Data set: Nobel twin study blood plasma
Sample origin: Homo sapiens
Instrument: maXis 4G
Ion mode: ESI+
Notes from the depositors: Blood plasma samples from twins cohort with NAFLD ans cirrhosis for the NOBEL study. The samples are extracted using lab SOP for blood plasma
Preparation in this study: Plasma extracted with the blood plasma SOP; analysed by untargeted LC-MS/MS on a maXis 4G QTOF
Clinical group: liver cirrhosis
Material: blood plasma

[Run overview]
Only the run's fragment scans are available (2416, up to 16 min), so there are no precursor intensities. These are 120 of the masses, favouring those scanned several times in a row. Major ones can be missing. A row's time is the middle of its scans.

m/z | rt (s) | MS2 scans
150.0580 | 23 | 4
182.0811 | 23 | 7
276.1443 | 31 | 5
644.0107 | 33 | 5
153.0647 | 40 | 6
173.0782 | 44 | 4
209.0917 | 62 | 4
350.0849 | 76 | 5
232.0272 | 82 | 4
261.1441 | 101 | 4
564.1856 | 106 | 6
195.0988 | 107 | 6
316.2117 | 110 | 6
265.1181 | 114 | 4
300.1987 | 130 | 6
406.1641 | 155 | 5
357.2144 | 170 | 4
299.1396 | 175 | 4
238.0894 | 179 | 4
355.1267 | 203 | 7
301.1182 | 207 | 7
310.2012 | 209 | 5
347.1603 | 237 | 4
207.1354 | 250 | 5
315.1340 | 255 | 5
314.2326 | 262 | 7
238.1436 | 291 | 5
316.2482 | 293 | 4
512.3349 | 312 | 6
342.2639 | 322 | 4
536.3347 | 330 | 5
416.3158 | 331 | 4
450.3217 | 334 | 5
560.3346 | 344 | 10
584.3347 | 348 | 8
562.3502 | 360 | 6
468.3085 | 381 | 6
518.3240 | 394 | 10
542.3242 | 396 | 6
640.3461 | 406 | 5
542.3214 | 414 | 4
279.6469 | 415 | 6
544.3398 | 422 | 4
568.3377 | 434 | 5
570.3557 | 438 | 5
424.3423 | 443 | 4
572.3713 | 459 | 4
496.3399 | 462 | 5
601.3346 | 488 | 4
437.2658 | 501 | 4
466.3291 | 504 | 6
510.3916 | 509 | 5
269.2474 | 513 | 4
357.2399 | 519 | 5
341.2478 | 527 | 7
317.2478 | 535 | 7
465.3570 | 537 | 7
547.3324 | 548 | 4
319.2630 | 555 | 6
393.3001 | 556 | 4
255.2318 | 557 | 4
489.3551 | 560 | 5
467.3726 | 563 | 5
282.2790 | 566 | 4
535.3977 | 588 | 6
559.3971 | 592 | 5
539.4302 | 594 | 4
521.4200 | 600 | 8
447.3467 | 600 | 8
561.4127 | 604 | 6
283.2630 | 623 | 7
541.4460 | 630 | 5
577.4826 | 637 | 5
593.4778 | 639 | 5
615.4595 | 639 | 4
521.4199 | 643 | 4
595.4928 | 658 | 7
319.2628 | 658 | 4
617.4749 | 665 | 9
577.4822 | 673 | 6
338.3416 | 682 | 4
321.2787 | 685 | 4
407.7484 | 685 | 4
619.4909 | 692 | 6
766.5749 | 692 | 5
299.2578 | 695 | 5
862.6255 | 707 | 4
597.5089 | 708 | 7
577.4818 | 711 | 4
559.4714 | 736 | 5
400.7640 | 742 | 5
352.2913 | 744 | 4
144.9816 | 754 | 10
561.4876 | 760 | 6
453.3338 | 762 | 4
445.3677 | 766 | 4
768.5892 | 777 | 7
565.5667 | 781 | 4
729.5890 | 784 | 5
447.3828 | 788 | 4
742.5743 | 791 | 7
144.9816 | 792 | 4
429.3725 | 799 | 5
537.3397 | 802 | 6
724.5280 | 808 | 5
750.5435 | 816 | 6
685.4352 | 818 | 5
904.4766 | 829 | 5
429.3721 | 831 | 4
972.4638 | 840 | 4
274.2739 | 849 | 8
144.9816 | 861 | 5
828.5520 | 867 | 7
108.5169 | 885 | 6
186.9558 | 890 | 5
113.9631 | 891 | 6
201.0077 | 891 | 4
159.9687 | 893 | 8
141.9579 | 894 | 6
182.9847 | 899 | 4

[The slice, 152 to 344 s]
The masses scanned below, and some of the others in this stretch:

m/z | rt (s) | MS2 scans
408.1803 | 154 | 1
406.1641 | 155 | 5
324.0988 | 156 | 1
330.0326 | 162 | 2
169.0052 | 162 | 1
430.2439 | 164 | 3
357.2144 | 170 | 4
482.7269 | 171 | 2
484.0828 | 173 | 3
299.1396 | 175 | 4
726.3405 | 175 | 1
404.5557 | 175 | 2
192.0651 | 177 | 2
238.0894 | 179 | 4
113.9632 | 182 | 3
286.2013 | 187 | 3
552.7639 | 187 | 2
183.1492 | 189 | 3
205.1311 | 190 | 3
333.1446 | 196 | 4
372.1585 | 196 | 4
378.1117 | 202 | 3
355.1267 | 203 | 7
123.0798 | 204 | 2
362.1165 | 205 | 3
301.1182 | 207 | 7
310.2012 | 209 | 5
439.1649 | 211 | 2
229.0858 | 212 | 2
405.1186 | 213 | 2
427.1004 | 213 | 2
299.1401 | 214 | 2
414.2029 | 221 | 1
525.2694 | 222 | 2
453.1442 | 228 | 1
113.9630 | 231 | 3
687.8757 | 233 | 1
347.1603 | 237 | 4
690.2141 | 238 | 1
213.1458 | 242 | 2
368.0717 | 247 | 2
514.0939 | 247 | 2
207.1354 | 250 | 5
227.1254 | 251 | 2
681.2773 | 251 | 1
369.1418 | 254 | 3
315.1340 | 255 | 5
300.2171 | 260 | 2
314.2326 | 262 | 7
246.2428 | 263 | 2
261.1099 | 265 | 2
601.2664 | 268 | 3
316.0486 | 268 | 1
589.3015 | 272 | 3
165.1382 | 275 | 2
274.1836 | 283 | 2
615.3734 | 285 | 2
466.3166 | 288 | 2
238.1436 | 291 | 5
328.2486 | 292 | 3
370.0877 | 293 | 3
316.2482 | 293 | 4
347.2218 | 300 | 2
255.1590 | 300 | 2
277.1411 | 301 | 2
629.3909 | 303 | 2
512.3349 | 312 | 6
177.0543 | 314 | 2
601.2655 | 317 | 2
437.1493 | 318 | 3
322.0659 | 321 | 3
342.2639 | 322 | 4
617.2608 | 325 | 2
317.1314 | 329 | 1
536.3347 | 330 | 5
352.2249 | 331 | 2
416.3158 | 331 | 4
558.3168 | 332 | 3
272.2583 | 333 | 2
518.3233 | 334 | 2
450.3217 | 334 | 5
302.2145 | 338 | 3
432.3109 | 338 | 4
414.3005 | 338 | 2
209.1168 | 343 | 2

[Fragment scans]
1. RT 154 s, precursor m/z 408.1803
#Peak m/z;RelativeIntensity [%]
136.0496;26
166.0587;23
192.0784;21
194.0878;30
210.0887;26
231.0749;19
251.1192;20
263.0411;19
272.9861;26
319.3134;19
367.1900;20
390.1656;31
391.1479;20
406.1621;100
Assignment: Fragments with one fitting formula: 136.0496 C6H6N3O+.

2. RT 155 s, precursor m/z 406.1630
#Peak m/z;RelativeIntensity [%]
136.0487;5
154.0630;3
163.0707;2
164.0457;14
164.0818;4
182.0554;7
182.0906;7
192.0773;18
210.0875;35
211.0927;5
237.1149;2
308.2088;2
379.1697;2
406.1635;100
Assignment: Ion C19H25ClN5O3+, likely [M+H]+ of C19H24ClN5O3; structure open.
Assigned peaks:
- 154.0630: C5H13ClNO2+
- 164.0457: C7H6N3O2+
- 164.0818: C8H10N3O+
- 182.0554: C7H8N3O3+
- 210.0875: C9H12N3O3+
- 237.1149: C13H18ClN2+
- 406.1635: C19H25ClN5O3+ (precursor)
Chance of each structure for C19H24ClN5O3 [M+H]+:
- O=c1n(CCCN2CCN(c3cccc(Cl)c3)CC2)nc2n1C=CC(O)C2O, p=12%
- something else, p=88%

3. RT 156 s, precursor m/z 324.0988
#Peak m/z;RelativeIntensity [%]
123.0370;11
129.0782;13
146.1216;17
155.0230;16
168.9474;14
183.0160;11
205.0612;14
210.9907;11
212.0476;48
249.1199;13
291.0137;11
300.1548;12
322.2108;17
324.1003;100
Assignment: Unassigned.

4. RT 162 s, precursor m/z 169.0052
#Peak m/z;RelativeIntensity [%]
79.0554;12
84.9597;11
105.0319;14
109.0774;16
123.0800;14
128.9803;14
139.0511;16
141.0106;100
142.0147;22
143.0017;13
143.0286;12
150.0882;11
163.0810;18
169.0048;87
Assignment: Composition C8H6ClO2+; not identified further. May be an in-source fragment.

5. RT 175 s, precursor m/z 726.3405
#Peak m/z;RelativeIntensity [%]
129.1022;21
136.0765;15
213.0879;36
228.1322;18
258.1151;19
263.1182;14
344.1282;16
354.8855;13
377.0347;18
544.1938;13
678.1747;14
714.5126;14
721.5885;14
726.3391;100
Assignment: Formula only (level 4): C39H44FN7O6, [M+H]+.
Assigned peaks:
- 129.1022: C6H13N2O+
- 136.0765: C5H11FNO2+
- 228.1322: C8H16N6O2+•
- 544.1938: C27H26N7O6+
- 726.3391: C39H45FN7O6+ (precursor)

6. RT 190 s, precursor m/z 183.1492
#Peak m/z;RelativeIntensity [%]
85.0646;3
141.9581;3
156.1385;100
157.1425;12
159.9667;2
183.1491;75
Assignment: Ion C10H19N2O+, likely [M+H]+ of C10H18N2O; structure open.
Assigned peaks:
- 156.1385: C9H18NO+
- 183.1491: C10H19N2O+ (precursor)

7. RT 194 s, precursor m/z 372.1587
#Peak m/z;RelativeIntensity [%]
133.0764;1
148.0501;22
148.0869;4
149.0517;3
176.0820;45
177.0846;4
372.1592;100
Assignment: C19H22ClN5O, seen as [M+H]+. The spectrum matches Trazodone, O=c1n(CCCN2CCN(c3cccc(Cl)c3)CC2)nc2ccccn12 (MSI level 2).
Assigned peaks:
- 133.0764: C8H9N2+
- 148.0501: C7H6N3O+
- 148.0869: C8H10N3+
- 176.0820: C9H10N3O+
- 372.1592: C19H23ClN5O+ (precursor)

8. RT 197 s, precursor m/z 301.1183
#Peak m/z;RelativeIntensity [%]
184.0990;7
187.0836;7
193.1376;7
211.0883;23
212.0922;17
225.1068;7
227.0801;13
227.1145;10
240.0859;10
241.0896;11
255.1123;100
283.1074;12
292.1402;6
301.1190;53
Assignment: Composition C16H17N2O4+; not identified further.
Assigned peaks:
- 212.0922: C10H14NO4+
- 227.0801: C13H11N2O2+
- 255.1123: C15H15N2O2+
- 283.1074: C16H15N2O3+
- 301.1190: C16H17N2O4+ (precursor)

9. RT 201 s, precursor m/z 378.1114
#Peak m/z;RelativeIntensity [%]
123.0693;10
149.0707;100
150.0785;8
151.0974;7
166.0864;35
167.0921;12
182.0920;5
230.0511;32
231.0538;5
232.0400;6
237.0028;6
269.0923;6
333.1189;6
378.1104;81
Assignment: Ion C17H20N3O5S+, likely [M+H]+ of C17H19N3O5S; structure open.
Assigned peaks:
- 149.0707: C8H9N2O+
- 166.0864: C9H12NO2+
- 182.0920: C8H12N3O2+
- 230.0511: C12H10N2OS+•
- 269.0923: C15H13N2O3+
- 378.1104: C17H20N3O5S+ (precursor)
Chance of each structure for C17H19N3O5S [M+H]+:
- COc1ccc2nc(S(=O)(=O)Cc3ncc(CO)c(OC)c3C)[nH]c2c1, p=11%
- COc1ccc2nc(S(=O)Cc3ncc(CO)c(OC)c3CO)[nH]c2c1 (in silico), p=4%
- COc1ccc2nc(S(=O)Cc3c(CO)c(OC)c(C)c[n+]3[O-])[nH]c2c1 (in silico), p=3%
- something else, p=82%

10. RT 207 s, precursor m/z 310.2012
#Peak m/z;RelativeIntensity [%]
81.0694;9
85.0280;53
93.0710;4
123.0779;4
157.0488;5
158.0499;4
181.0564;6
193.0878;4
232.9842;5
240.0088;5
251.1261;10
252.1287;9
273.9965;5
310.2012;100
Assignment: acylcarnitine; CAR 10:3; C17H27NO4; [M+H]+.
Assigned peaks:
- 81.0694: C6H9+
- 85.0280: C4H5O2+
- 157.0488: C7H9O4+
- 310.2012: C17H28NO4+ (precursor)

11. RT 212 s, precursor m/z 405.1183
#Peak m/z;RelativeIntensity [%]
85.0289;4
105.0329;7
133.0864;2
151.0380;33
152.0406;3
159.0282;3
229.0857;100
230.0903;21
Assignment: Ion C20H21O9+, likely [M+H]+ of C20H20O9; structure open.
Assigned peaks:
- 85.0289: C4H5O2+
- 105.0329: C7H5O+
- 151.0380: C8H7O3+
- 229.0857: C14H13O3+
Chance of each structure for C20H20O9 [M+H]+:
- COc1ccc(C(=O)c2ccccc2)c(OC2OC(C(=O)O)C(O)C(O)C2O)c1 (in silico), p=20%
- something else, p=80%

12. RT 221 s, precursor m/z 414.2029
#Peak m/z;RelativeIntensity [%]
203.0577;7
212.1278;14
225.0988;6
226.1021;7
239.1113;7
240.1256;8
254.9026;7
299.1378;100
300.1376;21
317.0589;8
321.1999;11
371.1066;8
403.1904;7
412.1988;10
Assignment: Tentative composition C22H28N3O5+.
Assigned peaks:
- 212.1278: C11H18NO3+
- 299.1378: C17H19N2O3+
- 300.1376: C21H18NO+
Chance of each structure for C22H27N3O5 [M+H]+:
- O=C(O)C1CCCN1C(=O)CCCCCN1C(=O)C2Cc3ccccc3CN2C1=O, p=34%
- something else, p=66%

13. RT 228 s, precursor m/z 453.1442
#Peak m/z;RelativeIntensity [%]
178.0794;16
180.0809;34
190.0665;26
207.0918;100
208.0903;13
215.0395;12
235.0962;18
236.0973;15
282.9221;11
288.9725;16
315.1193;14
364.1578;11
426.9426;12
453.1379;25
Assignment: Ion C22H22ClN6O3+, likely [M+H]+ of C22H21ClN6O3; structure open.

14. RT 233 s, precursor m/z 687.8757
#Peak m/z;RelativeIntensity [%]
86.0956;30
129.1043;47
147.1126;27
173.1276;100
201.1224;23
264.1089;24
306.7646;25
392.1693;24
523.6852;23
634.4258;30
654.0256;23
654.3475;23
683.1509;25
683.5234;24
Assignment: Fragments with one fitting formula: 147.1126 C6H15N2O2+, 86.0956 C5H12N+. Often a marker: 86.0956 (leucine or isoleucine immonium); isomers are possible.

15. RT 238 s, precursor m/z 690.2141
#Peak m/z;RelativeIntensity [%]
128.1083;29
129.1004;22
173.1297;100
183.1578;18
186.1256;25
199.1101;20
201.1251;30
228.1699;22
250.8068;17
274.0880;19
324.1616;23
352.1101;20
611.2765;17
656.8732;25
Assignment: No annotation.

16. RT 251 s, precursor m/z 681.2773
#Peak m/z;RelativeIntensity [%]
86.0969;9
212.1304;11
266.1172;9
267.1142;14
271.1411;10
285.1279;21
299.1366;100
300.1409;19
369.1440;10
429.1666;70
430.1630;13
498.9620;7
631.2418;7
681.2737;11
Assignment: Ranked ion formulas (unconfirmed): C37H42N2NaO9+, score 0.11. Fragments with one fitting formula: 86.0969 C5H12N+.

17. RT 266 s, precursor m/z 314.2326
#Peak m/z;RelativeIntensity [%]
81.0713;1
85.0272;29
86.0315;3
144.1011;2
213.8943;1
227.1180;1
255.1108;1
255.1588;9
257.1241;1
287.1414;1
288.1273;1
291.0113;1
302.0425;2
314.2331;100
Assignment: Level 3: CAR 10:1 | C17H31NO4 | [M+H]+.
Assigned peaks:
- 85.0272: C4H5O2+
- 144.1011: C7H14NO2+
- 255.1588: C14H23O4+
- 314.2331: C17H32NO4+ (precursor)

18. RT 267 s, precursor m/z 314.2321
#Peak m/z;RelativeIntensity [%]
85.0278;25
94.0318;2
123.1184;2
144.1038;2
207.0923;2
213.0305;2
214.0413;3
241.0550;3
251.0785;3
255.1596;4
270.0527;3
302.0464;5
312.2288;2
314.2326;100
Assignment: Composition C17H32NO4+; not identified further. Likely class: Fatty Acyls.
Assigned peaks:
- 85.0278: C4H5O2+
- 255.1596: C14H23O4+
- 314.2326: C17H32NO4+ (precursor)

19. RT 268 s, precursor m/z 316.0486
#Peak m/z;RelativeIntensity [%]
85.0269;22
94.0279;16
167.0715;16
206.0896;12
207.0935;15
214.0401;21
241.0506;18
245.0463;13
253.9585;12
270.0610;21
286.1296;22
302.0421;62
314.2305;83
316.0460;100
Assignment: Composition C15H11ClN3O3+; not identified further.

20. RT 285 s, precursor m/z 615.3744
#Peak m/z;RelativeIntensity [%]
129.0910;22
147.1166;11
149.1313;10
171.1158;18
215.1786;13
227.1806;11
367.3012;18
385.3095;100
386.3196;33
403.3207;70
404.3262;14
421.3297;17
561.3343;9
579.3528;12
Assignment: Composition C32H55O11+; not identified further.
Assigned peaks:
- 129.0910: C7H13O2+
- 147.1166: C11H15+
- 149.1313: C11H17+
- 171.1158: C13H15+
- 215.1786: C16H23+
- 385.3095: C26H41O2+
- 403.3207: C26H43O3+
- 421.3297: C26H45O4+
- 579.3528: C32H51O9+

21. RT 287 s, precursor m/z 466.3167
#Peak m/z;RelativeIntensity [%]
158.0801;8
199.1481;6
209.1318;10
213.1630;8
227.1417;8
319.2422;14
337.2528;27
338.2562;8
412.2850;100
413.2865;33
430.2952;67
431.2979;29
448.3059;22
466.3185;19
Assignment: Level 2: glycocholic acid | C26H43NO6 | [M+H]+ | CC(CCC(=O)NCC(=O)O)C1CCC2C3C(O)CC4CC(O)CCC4(C)C3CC(O)C12C.
Assigned peaks:
- 158.0801: C7H12NO3+
- 199.1481: C15H19+
- 209.1318: C16H17+
- 213.1630: C16H21+
- 227.1417: C16H19O+
- 319.2422: C24H31+
- 337.2528: C24H33O+
- 412.2850: C26H38NO3+
- 430.2952: C26H40NO4+
- 448.3059: C26H42NO5+
- 466.3185: C26H44NO6+ (precursor)

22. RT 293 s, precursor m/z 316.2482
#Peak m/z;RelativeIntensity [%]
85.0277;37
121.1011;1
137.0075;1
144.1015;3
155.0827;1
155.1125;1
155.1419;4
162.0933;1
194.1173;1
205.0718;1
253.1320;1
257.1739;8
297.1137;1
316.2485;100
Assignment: Fragments are those of a acylcarnitine. Mass fits CAR 10:0, C17H33NO4, as [M+H]+.
Assigned peaks:
- 85.0277: C4H5O2+
- 144.1015: C7H14NO2+
- 155.1419: C10H19O+
- 257.1739: C14H25O4+
- 316.2485: C17H34NO4+ (precursor)

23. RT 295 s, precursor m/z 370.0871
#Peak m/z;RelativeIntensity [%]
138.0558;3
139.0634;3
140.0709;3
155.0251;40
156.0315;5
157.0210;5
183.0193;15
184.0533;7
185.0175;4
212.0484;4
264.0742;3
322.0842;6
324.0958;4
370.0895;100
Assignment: Ranked ion formulas (unconfirmed): C15H17FN3O5S+, score 0.10. Mass differences fit CH4S to 322.0842. Fragments with one fitting formula: 140.0709 C7H10NO2+.

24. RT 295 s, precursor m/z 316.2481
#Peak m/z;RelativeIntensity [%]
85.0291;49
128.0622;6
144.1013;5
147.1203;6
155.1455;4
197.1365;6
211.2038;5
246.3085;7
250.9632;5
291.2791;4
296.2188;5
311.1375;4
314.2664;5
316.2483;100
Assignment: Composition C17H34NO4+; not identified further.
Assigned peaks:
- 85.0291: C4H5O2+
- 128.0622: C10H8+•
- 144.1013: C7H14NO2+
- 316.2483: C17H34NO4+ (precursor)

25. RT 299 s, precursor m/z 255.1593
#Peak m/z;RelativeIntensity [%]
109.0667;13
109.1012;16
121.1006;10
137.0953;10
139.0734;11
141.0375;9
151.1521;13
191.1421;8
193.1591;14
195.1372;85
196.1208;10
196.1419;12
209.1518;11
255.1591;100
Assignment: Composition C14H23O4+; not identified further.
Assigned peaks:
- 109.1012: C8H13+
- 121.1006: C9H13+
- 137.0953: C9H13O+
- 191.1421: C13H19O+
- 193.1591: C13H21O+
- 195.1372: C12H19O2+
- 255.1591: C14H23O4+ (precursor)

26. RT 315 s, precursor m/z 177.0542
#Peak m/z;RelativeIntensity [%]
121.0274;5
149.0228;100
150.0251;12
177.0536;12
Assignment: Monoethyl phthalate, CCOC(=O)c1ccccc1C(=O)O or a close isomer (C10H10O4, [M+H-H2O]+).
Assigned peaks:
- 121.0274: C7H5O2+
- 149.0228: C8H5O3+
- 177.0536: C10H9O3+ (precursor)
Chance of each structure for C10H10O4 [M+H-H2O]+:
- Monoethyl phthalate, CCOC(=O)c1ccccc1C(=O)O, p=45%
- something else, p=55%

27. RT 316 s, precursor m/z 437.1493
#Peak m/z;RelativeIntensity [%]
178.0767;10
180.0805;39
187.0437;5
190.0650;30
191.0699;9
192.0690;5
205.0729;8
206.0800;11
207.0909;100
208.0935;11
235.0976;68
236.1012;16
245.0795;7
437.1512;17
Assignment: Losartan carboxylic acid, C22H21ClN6O2, [M+H]+, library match (level 2). SMILES c1cc(Cn2c(CCCC)nc(Cl)c2C(=O)O)ccc1-c1ccccc1-c1nn[nH]n1 Stereochemistry is not determined.
Assigned peaks:
- 180.0805: C13H10N+
- 190.0650: C14H8N+
- 205.0729: C8H14ClN2O2+
- 206.0800: C6H13ClN5O+
- 207.0909: C14H11N2+
- 235.0976: C14H11N4+
- 437.1512: C22H22ClN6O2+ (precursor)

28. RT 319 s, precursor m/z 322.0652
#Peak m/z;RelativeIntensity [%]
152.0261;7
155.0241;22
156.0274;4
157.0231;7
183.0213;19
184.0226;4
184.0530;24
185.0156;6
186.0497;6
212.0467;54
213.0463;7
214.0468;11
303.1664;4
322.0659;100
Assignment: Tentatively Clopidogrel, COC(=O)C(c1ccccc1Cl)N1CCc2sccc2C1 (C16H16ClNO2S, [M+H]+).
Assigned peaks:
- 152.0261: C8H7ClN+
- 183.0213: C9H8ClO2+
- 184.0530: C9H11ClNO+
- 185.0156: C12H6Cl+
- 186.0497: C12H10S+•
- 212.0467: C10H11ClNO2+
- 213.0463: C14H10Cl+
- 322.0659: C16H17ClNO2S+ (precursor)
Chance of each structure for C16H16ClNO2S [M+H]+:
- Clopidogrel, COC(=O)C(c1ccccc1Cl)N1CCc2sccc2C1, p=56%
- COC(=O)C(c1ccccc1Cl)N1CCc2ccsc2C1, p=7%
- something else, p=37%

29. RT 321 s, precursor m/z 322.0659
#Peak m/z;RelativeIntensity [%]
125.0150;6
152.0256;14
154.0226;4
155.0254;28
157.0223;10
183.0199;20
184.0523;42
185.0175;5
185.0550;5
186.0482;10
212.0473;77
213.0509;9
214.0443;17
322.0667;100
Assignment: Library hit: Clopidogrel; C16H16ClNO2S; [M+H]+; COC(=O)C(c1ccccc1Cl)N1CCc2sccc2C1.
Assigned peaks:
- 125.0150: C7H6Cl+ chlorobenzyl
- 152.0256: C8H7ClN+
- 155.0254: C8H8ClO+
- 183.0199: C9H8ClO2+
- 184.0523: C9H11ClNO+
- 185.0175: C9H10ClS+
- 212.0473: C10H11ClNO2+
- 214.0443: C10H13ClNS+
- 322.0667: C16H17ClNO2S+ (precursor)

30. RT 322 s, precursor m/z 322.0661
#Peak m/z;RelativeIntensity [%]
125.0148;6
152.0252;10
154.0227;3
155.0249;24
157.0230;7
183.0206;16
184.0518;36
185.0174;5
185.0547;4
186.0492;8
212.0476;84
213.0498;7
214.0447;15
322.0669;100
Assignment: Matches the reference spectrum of Clopidogrel. Formula C16H16ClNO2S, ion [M+H]+, structure COC(=O)C(c1ccccc1Cl)N1CCc2sccc2C1.
Assigned peaks:
- 125.0148: C7H6Cl+ chlorobenzyl
- 152.0252: C8H7ClN+
- 155.0249: C8H8ClO+
- 183.0206: C9H8ClO2+
- 184.0518: C9H11ClNO+
- 185.0174: C9H10ClS+
- 212.0476: C10H11ClNO2+
- 214.0447: C10H13ClNS+
- 322.0669: C16H17ClNO2S+ (precursor)

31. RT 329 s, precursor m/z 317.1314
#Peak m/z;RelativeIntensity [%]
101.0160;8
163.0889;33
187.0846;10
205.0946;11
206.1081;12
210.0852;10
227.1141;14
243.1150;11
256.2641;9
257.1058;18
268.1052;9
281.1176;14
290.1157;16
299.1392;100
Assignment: Not annotated.

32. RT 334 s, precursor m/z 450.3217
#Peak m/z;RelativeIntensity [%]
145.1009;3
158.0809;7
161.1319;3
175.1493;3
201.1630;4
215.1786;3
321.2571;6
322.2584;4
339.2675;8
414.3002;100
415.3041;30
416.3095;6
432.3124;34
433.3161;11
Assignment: Neutral formula C26H43NO5 ([M+H]+); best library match Glycoursodeoxycholic acid, SMILES CC(CCC(=O)NCC(=O)O)C1CCC2C3C(O)CC4CC(O)CCC4(C)C3CCC12C.
Assigned peaks:
- 158.0809: C7H12NO3+
- 161.1319: C12H17+
- 201.1630: C15H21+
- 215.1786: C16H23+
- 321.2571: C24H33+
- 322.2584: C16H36NO5+
- 339.2675: C24H35O+
- 414.3002: C26H40NO3+

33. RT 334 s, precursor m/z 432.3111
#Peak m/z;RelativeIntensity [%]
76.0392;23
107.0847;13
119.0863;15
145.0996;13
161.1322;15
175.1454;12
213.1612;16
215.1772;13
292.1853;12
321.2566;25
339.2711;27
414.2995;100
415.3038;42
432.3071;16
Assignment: Appears at about the same time as scan 32, and together they fit one molecule, C26H43NO5, as [M+H]+ there and [M+H-H2O]+ here. That would make the ion C26H42NO4+.
Assigned peaks:
- 76.0392: C2H6NO2+
- 107.0847: C8H11+
- 119.0863: C9H11+
- 161.1322: C12H17+
- 321.2566: C24H33+
- 414.2995: C26H40NO3+
- 432.3071: C26H42NO4+ (precursor)

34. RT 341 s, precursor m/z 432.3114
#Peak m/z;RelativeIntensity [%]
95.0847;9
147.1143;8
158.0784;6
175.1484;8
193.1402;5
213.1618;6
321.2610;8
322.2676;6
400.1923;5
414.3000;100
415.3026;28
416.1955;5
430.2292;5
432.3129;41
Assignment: Comes out with scan 32, and the two masses fit one molecule, C26H43NO5, as [M+H]+ there and [M+H-H2O]+ here. That would make the ion C26H42NO4+.
Assigned peaks:
- 95.0847: C7H11+
- 175.1484: C13H19+
- 414.3000: C26H40NO3+
- 432.3129: C26H42NO4+ (precursor)

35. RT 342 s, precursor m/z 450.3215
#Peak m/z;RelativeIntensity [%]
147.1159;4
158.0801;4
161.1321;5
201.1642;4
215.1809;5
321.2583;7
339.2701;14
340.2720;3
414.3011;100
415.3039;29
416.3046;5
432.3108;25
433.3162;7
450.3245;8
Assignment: Level 2: Glycoursodeoxycholic acid | C26H43NO5 | [M+H]+ | CC(CCC(=O)NCC(=O)O)C1CCC2C3C(O)CC4CC(O)CCC4(C)C3CCC12C.
Assigned peaks:
- 147.1159: C11H15+
- 158.0801: C7H12NO3+
- 161.1321: C12H17+
- 201.1642: C15H21+
- 321.2583: C24H33+
- 414.3011: C26H40NO3+
- 432.3108: C26H42NO4+
- 450.3245: C26H44NO5+ (precursor)

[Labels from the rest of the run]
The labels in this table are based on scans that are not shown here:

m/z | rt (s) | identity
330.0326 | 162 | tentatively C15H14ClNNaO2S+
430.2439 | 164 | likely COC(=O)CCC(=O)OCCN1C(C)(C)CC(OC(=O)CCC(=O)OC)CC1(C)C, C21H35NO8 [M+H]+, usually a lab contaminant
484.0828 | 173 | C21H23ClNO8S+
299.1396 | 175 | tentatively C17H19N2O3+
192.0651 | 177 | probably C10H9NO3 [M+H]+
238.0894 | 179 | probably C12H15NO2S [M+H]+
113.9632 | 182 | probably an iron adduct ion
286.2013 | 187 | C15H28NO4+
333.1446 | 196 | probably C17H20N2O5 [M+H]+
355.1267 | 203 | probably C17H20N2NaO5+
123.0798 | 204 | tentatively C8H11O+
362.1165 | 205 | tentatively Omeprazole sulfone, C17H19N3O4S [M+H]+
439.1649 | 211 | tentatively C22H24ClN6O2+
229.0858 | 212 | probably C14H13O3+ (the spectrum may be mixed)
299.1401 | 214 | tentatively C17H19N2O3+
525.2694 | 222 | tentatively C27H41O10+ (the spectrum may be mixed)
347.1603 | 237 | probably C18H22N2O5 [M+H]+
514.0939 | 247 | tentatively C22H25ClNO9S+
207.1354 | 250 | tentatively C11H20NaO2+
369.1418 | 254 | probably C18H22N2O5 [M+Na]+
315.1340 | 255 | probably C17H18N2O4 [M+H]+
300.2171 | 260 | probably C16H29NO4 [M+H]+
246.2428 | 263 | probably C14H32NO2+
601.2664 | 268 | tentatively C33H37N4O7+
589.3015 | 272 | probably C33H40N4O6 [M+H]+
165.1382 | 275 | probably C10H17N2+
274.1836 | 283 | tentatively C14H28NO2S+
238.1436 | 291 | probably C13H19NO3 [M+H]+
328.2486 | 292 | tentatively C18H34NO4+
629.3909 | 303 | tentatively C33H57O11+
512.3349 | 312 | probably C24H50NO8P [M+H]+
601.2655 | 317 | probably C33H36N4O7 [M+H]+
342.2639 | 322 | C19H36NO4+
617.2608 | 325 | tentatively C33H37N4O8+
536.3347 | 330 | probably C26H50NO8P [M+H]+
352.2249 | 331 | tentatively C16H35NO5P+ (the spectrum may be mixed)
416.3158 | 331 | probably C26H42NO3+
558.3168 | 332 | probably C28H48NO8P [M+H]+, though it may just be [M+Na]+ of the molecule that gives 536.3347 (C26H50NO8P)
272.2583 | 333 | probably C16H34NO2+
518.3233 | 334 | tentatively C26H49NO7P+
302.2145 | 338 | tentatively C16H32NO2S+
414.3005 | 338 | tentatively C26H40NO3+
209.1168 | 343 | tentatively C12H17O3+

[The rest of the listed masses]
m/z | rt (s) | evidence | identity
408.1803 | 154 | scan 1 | no label
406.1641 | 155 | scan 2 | probably C19H24ClN5O3 [M+H]+
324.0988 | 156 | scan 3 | no label
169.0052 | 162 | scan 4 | probably C8H6ClO2+
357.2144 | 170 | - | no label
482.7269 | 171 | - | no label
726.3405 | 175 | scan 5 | probably C39H44FN7O6 [M+H]+
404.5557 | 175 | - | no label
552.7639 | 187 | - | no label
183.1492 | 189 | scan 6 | probably C10H18N2O [M+H]+
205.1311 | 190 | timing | probably [M+Na]+ of the molecule that gives 183.1492 (C10H18N2O)
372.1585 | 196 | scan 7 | putatively Trazodone, C19H22ClN5O [M+H]+
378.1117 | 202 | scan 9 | probably C17H19N3O5S [M+H]+
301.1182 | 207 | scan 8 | C16H17N2O4+
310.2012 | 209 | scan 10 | CAR 10:3, C17H27NO4 [M+H]+
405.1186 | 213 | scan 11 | probably C20H20O9 [M+H]+
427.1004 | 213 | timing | probably [M+Na]+ of the molecule that gives 405.1186 (C20H20O9)
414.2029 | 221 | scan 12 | tentatively C22H28N3O5+
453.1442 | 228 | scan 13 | probably C22H21ClN6O3 [M+H]+
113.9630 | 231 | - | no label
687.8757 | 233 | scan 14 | no label
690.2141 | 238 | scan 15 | no label
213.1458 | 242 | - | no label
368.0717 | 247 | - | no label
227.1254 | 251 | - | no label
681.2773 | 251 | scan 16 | no label
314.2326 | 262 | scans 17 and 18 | CAR 10:1, C17H31NO4 [M+H]+
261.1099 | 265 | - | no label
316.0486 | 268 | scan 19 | probably C15H11ClN3O3+
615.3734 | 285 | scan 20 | C32H55O11+
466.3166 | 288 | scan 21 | putatively glycocholic acid, C26H43NO6 [M+H]+
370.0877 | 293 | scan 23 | no label
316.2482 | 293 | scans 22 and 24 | CAR 10:0, C17H33NO4 [M+H]+
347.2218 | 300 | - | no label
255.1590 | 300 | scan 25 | C14H23O4+
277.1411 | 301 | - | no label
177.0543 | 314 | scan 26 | Monoethyl phthalate or an isomer, C10H10O4 [M+H-H2O]+, usually a lab contaminant
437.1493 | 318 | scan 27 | putatively Losartan carboxylic acid, C22H21ClN6O2 [M+H]+
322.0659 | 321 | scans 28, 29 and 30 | putatively Clopidogrel, C16H16ClNO2S [M+H]+
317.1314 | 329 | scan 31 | no label
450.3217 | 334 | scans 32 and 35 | putatively Glycoursodeoxycholic acid, C26H43NO5 [M+H]+
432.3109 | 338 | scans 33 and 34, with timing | probably [M+H-H2O]+ of the molecule that gives 450.3217 (putatively Glycoursodeoxycholic acid)

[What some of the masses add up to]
- At 189 s, 2 masses probably come from one molecule, C10H18N2O: 183.1492 [M+H]+ and 205.1311 [M+Na]+.
- At 213 s, 2 masses probably come from one molecule, C20H20O9: 405.1186 [M+H]+ and 427.1004 [M+Na]+.
- At 334 s, 2 masses probably come from one molecule, putatively Glycoursodeoxycholic acid (C26H43NO5): 450.3217 [M+H]+ and 432.3109 [M+H-H2O]+.